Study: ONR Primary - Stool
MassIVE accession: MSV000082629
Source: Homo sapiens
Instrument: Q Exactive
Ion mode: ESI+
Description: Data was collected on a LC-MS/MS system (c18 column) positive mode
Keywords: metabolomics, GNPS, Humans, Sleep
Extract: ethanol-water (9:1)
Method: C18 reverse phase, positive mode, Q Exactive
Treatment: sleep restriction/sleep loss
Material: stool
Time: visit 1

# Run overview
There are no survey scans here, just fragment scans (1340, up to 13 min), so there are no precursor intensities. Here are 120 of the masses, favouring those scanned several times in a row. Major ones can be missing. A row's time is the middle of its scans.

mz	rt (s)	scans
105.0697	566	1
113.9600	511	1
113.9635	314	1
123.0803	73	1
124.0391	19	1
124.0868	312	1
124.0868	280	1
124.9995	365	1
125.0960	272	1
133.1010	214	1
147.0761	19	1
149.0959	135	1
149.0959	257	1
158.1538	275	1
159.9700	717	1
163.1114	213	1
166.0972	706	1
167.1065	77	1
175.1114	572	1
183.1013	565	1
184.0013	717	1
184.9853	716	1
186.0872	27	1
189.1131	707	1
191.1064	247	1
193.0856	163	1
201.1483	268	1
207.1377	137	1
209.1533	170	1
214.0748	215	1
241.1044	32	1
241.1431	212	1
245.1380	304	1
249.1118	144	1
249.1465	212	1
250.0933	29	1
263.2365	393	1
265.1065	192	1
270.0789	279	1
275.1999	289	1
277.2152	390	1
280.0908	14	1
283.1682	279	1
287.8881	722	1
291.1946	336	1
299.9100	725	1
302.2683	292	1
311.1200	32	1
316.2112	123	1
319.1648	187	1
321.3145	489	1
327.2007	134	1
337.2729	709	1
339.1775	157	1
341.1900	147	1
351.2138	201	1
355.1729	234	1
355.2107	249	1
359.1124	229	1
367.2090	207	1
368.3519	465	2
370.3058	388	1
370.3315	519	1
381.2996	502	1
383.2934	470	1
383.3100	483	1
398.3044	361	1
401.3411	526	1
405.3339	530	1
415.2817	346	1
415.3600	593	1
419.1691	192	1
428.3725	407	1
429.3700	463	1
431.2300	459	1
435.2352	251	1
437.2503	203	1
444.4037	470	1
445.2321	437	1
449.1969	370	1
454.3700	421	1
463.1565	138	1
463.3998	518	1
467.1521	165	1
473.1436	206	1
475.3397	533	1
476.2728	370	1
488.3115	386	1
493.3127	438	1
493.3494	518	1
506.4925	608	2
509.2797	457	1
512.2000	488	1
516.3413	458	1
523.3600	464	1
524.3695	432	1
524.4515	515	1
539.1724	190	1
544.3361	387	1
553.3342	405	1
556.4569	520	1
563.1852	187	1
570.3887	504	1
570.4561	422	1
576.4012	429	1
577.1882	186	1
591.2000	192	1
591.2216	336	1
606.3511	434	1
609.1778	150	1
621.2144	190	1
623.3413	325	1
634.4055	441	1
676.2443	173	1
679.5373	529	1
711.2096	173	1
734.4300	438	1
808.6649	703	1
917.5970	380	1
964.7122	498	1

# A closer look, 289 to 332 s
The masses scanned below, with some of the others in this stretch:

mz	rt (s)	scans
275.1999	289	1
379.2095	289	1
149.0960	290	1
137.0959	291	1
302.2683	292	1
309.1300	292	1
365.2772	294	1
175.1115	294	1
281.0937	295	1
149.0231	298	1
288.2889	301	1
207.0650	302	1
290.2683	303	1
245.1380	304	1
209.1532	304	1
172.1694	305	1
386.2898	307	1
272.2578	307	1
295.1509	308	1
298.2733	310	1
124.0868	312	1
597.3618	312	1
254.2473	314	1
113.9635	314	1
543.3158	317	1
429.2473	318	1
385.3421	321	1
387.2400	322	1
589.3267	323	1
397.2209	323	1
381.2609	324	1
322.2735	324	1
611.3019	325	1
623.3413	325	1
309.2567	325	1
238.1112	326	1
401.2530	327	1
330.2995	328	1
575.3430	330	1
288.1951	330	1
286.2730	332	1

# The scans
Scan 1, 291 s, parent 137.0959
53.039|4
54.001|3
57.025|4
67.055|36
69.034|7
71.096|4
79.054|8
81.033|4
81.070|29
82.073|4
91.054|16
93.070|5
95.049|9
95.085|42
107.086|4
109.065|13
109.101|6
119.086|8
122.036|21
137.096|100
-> Composition C9H13O+; not identified further.
Fragment ions: m/z 53.039 C4H5+; m/z 67.055 C5H7+; m/z 69.034 C4H5O+; m/z 79.054 C6H7+; m/z 81.033 C5H5O+; m/z 81.070 C6H9+; m/z 91.054 C7H7+; m/z 93.070 C7H9+; m/z 95.049 C6H7O+; m/z 95.085 C7H11+; m/z 107.086 C8H11+; m/z 109.065 C7H9O+; m/z 109.101 C8H13+; m/z 119.086 C9H11+; m/z 137.096 C9H13O+ precursor

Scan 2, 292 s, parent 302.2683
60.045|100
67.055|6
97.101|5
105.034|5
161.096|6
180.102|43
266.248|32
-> Likely formula C17H35NO3 ([M+H]+, ion C17H36NO3+).
Fragment ions: m/z 60.045 C2H6NO+; m/z 67.055 C5H7+; m/z 97.101 C7H13+; m/z 266.248 C17H32NO+
Structure candidates for C17H35NO3 [M+H]+, most likely first: 0.12 CCC(O)CCCCCCCCC1CCC(O)C(CO)N1 (in silico); 0.10 2-dodecyl-5-(hydroxymethyl)pyrrolidine-3,4-diol, CCCCCCCCCCCCC1NC(CO)C(O)C1O; 0.78 none of these

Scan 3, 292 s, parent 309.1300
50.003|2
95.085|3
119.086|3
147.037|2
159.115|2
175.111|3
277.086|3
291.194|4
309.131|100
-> Tentative composition C14H22NaO6+. This ion alone may not settle the call.

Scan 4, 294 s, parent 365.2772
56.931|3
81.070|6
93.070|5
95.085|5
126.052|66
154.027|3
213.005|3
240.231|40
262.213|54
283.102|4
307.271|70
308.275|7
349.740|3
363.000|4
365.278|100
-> [M+Na]+ of C19H38N2O3: Lauramidopropyl betaine, CCCCCCCCCCCC(=O)NCCC[N+](C)(C)CC(=O)[O-], or an isomer much like it. Class: Carboxylic acids and derivatives.
Fragment ions: m/z 81.070 C6H9+; m/z 93.070 C7H9+; m/z 95.085 C7H11+; m/z 126.052 C4H9NNaO2+; m/z 240.231 C15H30NO+; m/z 262.213 C15H29NNaO+; m/z 307.271 C17H36N2NaO+; m/z 365.278 C19H38N2NaO3+ precursor

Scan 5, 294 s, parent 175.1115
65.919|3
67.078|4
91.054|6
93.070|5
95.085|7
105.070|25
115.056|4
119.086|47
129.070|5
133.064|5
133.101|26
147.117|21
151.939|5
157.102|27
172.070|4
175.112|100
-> Composition C12H15O+; not identified further.
Fragment ions: m/z 91.054 C7H7+; m/z 93.070 C7H9+; m/z 95.085 C7H11+; m/z 105.070 C8H9+; m/z 119.086 C9H11+; m/z 129.070 C10H9+; m/z 133.064 C9H9O+; m/z 133.101 C10H13+; m/z 147.117 C11H15+; m/z 157.102 C12H13+; m/z 175.112 C12H15O+ precursor

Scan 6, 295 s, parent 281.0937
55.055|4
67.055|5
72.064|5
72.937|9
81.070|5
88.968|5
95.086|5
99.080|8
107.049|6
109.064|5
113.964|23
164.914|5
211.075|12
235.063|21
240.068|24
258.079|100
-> Probably not a sample metabolite as such: iron adduct ion, FeC12H21N2O2+.

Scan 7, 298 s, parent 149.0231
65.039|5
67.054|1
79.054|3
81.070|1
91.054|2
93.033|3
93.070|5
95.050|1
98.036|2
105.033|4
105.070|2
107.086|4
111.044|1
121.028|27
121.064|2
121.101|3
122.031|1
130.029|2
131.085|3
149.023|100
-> Composition C8H5O3+; not identified further.
Fragment ions: m/z 65.039 C5H5+; m/z 93.033 C6H5O+; m/z 105.033 C7H5O+; m/z 121.028 C7H5O2+; m/z 149.023 C8H5O3+ precursor

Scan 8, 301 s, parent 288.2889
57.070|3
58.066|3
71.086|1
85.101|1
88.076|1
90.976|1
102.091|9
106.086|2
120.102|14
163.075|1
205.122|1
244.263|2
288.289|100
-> Likely formula C17H38NO2 ([M]+, ion C17H38NO2+).
Fragment ions: m/z 57.070 C4H9+; m/z 58.066 C3H8N+; m/z 71.086 C5H11+; m/z 85.101 C6H13+; m/z 88.076 C4H10NO+; m/z 102.091 C5H12NO+; m/z 106.086 C4H12NO2+; m/z 120.102 C5H14NO2+; m/z 244.263 C15H34NO+; m/z 288.289 C17H38NO2+ precursor
Structure candidates for C17H38NO2 [M]+, most likely first: 0.50 dodecyl-bis(2-hydroxyethyl)-methylazanium, CCCCCCCCCCCC[N+](C)(CCO)CCO; 0.06 2,3-dihydroxypropyl-dodecyl-dimethylazanium, CCCCCCCCCCCC[N+](C)(C)CC(O)CO; 0.44 none of these

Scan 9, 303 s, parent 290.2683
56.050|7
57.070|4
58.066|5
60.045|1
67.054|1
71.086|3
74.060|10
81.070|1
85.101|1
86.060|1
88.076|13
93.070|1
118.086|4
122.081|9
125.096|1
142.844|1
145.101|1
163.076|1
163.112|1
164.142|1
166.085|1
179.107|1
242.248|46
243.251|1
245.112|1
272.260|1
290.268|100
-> Composition C16H36NO3+; not identified further. Class: Organonitrogen compounds.
Fragment ions: m/z 56.050 C3H6N+; m/z 57.070 C4H9+; m/z 58.066 C3H8N+; m/z 71.086 C5H11+; m/z 74.060 C3H8NO+; m/z 88.076 C4H10NO+; m/z 118.086 C5H12NO2+; m/z 122.081 C4H12NO3+; m/z 242.248 C15H32NO+; m/z 290.268 C16H36NO3+ precursor

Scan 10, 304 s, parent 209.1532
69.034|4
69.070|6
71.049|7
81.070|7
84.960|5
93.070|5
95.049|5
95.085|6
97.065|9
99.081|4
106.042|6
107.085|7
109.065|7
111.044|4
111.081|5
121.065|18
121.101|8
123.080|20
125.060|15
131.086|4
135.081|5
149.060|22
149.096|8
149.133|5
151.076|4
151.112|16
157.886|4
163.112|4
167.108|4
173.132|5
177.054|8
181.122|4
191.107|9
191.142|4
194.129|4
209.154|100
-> Likely formula C13H20O2 ([M+H]+, ion C13H21O2+).
Fragment ions: m/z 69.034 C4H5O+; m/z 69.070 C5H9+; m/z 71.049 C4H7O+; m/z 81.070 C6H9+; m/z 93.070 C7H9+; m/z 95.049 C6H7O+; m/z 95.085 C7H11+; m/z 97.065 C6H9O+; m/z 99.081 C6H11O+; m/z 106.042 C7H6O+•; m/z 107.085 C8H11+; m/z 109.065 C7H9O+; m/z 111.044 C6H7O2+; m/z 111.081 C7H11O+; m/z 121.065 C8H9O+; m/z 121.101 C9H13+; m/z 123.080 C8H11O+; m/z 125.060 C7H9O2+; m/z 131.086 C10H11+; m/z 135.081 C9H11O+; m/z 149.096 C10H13O+; m/z 149.133 C11H17+; m/z 151.076 C9H11O2+; m/z 151.112 C10H15O+; m/z 163.112 C11H15O+; m/z 173.132 C13H17+; m/z 181.122 C11H17O2+; m/z 191.142 C13H19O+; m/z 194.129 C12H18O2+•; m/z 209.154 C13H21O2+ precursor
Structure candidates for C13H20O2 [M+H]+, most likely first: 0.19 CC(=O)C=CC12OC1(C)CCCC2(C)C; 0.05 hydroxy-beta-ionone, CC(=O)C=CC1=C(C)CC(O)CC1(C)C; 0.76 none of these

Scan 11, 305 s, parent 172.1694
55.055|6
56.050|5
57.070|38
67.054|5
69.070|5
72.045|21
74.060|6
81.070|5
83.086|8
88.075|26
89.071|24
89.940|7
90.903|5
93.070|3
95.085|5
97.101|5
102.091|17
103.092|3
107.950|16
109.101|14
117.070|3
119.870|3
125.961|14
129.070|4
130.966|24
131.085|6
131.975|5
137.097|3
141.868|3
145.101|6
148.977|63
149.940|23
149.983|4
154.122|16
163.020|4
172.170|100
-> Likely formula C10H21NO ([M+H]+, ion C10H22NO+).

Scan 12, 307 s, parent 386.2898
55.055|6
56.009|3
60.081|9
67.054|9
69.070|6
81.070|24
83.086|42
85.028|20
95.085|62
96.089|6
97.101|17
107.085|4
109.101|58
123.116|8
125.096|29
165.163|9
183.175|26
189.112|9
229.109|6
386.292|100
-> Composition C21H40NO5+; not identified further.
Fragment ions: m/z 55.055 C4H7+; m/z 60.081 C3H10N+; m/z 67.054 C5H7+; m/z 69.070 C5H9+; m/z 81.070 C6H9+; m/z 83.086 C6H11+; m/z 85.028 C4H5O2+; m/z 95.085 C7H11+; m/z 97.101 C7H13+; m/z 107.085 C8H11+; m/z 109.101 C8H13+; m/z 123.116 C9H15+; m/z 125.096 C8H13O+; m/z 165.163 C12H21+; m/z 183.175 C12H23O+; m/z 189.112 C9H17O4+; m/z 386.292 C21H40NO5+ precursor

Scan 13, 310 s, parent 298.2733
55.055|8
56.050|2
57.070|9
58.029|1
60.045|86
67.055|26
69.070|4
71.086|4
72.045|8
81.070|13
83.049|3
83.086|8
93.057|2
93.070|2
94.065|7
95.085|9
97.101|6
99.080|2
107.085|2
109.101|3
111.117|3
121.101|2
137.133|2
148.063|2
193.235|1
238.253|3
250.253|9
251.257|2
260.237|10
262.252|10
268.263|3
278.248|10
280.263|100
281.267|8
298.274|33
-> Composition C18H36NO2+; not identified further.
Fragment ions: m/z 55.055 C4H7+; m/z 57.070 C4H9+; m/z 60.045 C2H6NO+; m/z 67.055 C5H7+; m/z 69.070 C5H9+; m/z 72.045 C3H6NO+; m/z 81.070 C6H9+; m/z 83.086 C6H11+; m/z 94.065 C6H8N+; m/z 95.085 C7H11+; m/z 97.101 C7H13+; m/z 250.253 C17H32N+; m/z 262.252 C18H32N+; m/z 280.263 C18H34NO+; m/z 298.274 C18H36NO2+ precursor

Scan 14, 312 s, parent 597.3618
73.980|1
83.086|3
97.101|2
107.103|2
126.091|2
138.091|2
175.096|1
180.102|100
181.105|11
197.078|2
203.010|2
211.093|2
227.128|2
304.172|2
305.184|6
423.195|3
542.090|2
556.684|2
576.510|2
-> Tentatively Stercobilinogen, CCC1C(=O)NC(Cc2[nH]c(Cc3[nH]c(CC4NC(=O)C(C)C4CC)c(C)c3CCC(=O)O)c(CCC(=O)O)c2C)C1C (C33H48N4O6, [M+H]+). Class: Tetrapyrroles and derivatives.
Fragment ions: m/z 180.102 C10H14NO2+
Structure candidates for C33H48N4O6 [M+H]+, most likely first: 0.69 Stercobilinogen, CCC1C(=O)NC(Cc2[nH]c(Cc3[nH]c(CC4NC(=O)C(C)C4CC)c(C)c3CCC(=O)O)c(CCC(=O)O)c2C)C1C; 0.31 none of these

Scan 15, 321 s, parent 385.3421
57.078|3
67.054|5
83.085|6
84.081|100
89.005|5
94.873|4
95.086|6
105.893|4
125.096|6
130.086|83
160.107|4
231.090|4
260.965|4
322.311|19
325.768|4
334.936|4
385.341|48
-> Likely formula C22H44N2O3 ([M+H]+, ion C22H45N2O3+).
Fragment ions: m/z 67.054 C5H7+; m/z 83.085 C6H11+; m/z 84.081 C5H10N+; m/z 95.086 C7H11+; m/z 125.096 C8H13O+; m/z 130.086 C6H12NO2+; m/z 322.311 C21H40NO+; m/z 385.341 C22H45N2O3+ precursor
Structure candidates for C22H44N2O3 [M+H]+, most likely first: 0.18 2-amino-6-(hexadecanoylamino)hexanoic acid, CCCCCCCCCCCCCCCC(=O)NCCCCC(N)C(=O)O; 0.12 Lys-C16:0, CCCCCCCCCCCCCCCC(=O)NC(CCCCN)C(=O)O; 0.70 none of these

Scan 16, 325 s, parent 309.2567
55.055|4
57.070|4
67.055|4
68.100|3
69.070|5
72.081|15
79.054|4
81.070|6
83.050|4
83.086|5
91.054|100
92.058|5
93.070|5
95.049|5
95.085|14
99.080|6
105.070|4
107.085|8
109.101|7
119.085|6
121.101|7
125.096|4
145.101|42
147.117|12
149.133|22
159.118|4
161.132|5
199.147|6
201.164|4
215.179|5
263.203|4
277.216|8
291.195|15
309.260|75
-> Small ions: 161.132 C12H17+, 149.133 C11H17+, 147.117 C11H15+, 145.101 C11H13+, 121.101 C9H13+, 119.085 C9H11+, 109.101 C8H13+, 107.085 C8H11+, 99.080 C6H11O+, 95.085 C7H11+, 95.049 C6H7O+, 93.070 C7H9+, 91.054 C7H7+, 83.086 C6H11+, 81.070 C6H9+, 72.081 C4H10N+, 69.070 C5H9+. Often a marker: 91.054 (benzyl or tropylium); isomers are possible.

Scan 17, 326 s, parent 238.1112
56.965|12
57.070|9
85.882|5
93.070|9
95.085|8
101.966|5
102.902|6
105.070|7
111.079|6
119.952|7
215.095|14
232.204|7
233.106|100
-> Probably not a sample metabolite as such: calcium adduct ion, CaC11H20NO2+.

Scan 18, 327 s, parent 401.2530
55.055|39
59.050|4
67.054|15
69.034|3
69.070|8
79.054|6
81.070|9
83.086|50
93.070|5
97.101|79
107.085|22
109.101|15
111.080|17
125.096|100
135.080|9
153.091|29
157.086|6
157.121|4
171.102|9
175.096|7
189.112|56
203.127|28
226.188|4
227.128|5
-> Likely formula C21H36O7 ([M+H]+, ion C21H37O7+).
Fragment ions: m/z 55.055 C4H7+; m/z 59.050 C3H7O+; m/z 67.054 C5H7+; m/z 69.070 C5H9+; m/z 79.054 C6H7+; m/z 81.070 C6H9+; m/z 83.086 C6H11+; m/z 93.070 C7H9+; m/z 97.101 C7H13+; m/z 107.085 C8H11+; m/z 109.101 C8H13+; m/z 111.080 C7H11O+; m/z 125.096 C8H13O+; m/z 135.080 C9H11O+; m/z 153.091 C9H13O2+; m/z 157.086 C8H13O3+; m/z 157.121 C9H17O2+; m/z 171.102 C9H15O3+; m/z 175.096 C8H15O4+; m/z 189.112 C9H17O4+; m/z 203.127 C10H19O4+; m/z 227.128 C12H19O4+
Structure candidates for C21H36O7 [M+H]+, most likely first: 0.10 Bonactin, CCC(O)CC1CCC(C(C)C(=O)OC(C)CC2CCC(C(C)C(=O)O)O2)O1; 0.90 none of these

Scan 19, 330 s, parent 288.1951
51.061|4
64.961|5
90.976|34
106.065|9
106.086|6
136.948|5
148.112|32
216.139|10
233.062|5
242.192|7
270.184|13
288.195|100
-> Composition C18H26NO2+; not identified further.
Fragment ions: m/z 106.065 C7H8N+; m/z 106.086 C4H12NO2+; m/z 148.112 C10H14N+; m/z 216.139 C14H18NO+; m/z 270.184 C18H24NO+; m/z 288.195 C18H26NO2+ precursor

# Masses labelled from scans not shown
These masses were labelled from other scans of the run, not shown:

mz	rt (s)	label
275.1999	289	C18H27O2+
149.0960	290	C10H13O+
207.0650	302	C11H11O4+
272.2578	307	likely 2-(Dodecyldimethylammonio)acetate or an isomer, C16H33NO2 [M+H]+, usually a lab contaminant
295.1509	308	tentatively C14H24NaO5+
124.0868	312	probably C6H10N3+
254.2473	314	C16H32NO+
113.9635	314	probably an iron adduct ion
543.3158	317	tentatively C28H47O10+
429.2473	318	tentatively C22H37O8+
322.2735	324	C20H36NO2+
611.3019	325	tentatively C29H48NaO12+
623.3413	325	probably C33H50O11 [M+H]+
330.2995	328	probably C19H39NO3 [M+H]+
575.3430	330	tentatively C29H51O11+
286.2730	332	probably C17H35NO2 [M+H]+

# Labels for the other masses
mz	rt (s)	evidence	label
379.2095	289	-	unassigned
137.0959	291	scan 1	C9H13O+
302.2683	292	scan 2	probably C17H35NO3 [M+H]+
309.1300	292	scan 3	tentatively C14H22NaO6+
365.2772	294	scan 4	Lauramidopropyl betaine or an isomer, C19H38N2O3 [M+Na]+, usually a lab contaminant
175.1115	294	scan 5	C12H15O+
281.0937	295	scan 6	probably an iron adduct ion
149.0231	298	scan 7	C8H5O3+
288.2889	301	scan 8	probably C17H38NO2 [M]+
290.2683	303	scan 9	C16H36NO3+
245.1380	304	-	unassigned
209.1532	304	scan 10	probably C13H20O2 [M+H]+
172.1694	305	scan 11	probably C10H21NO [M+H]+
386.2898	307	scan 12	C21H40NO5+
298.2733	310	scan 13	C18H36NO2+
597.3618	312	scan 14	tentatively Stercobilinogen, C33H48N4O6 [M+H]+
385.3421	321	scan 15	probably C22H44N2O3 [M+H]+
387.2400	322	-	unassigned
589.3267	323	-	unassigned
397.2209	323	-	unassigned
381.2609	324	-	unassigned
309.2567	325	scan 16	unassigned
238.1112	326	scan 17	probably a calcium adduct ion
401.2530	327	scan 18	probably C21H36O7 [M+H]+
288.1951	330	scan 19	C18H26NO2+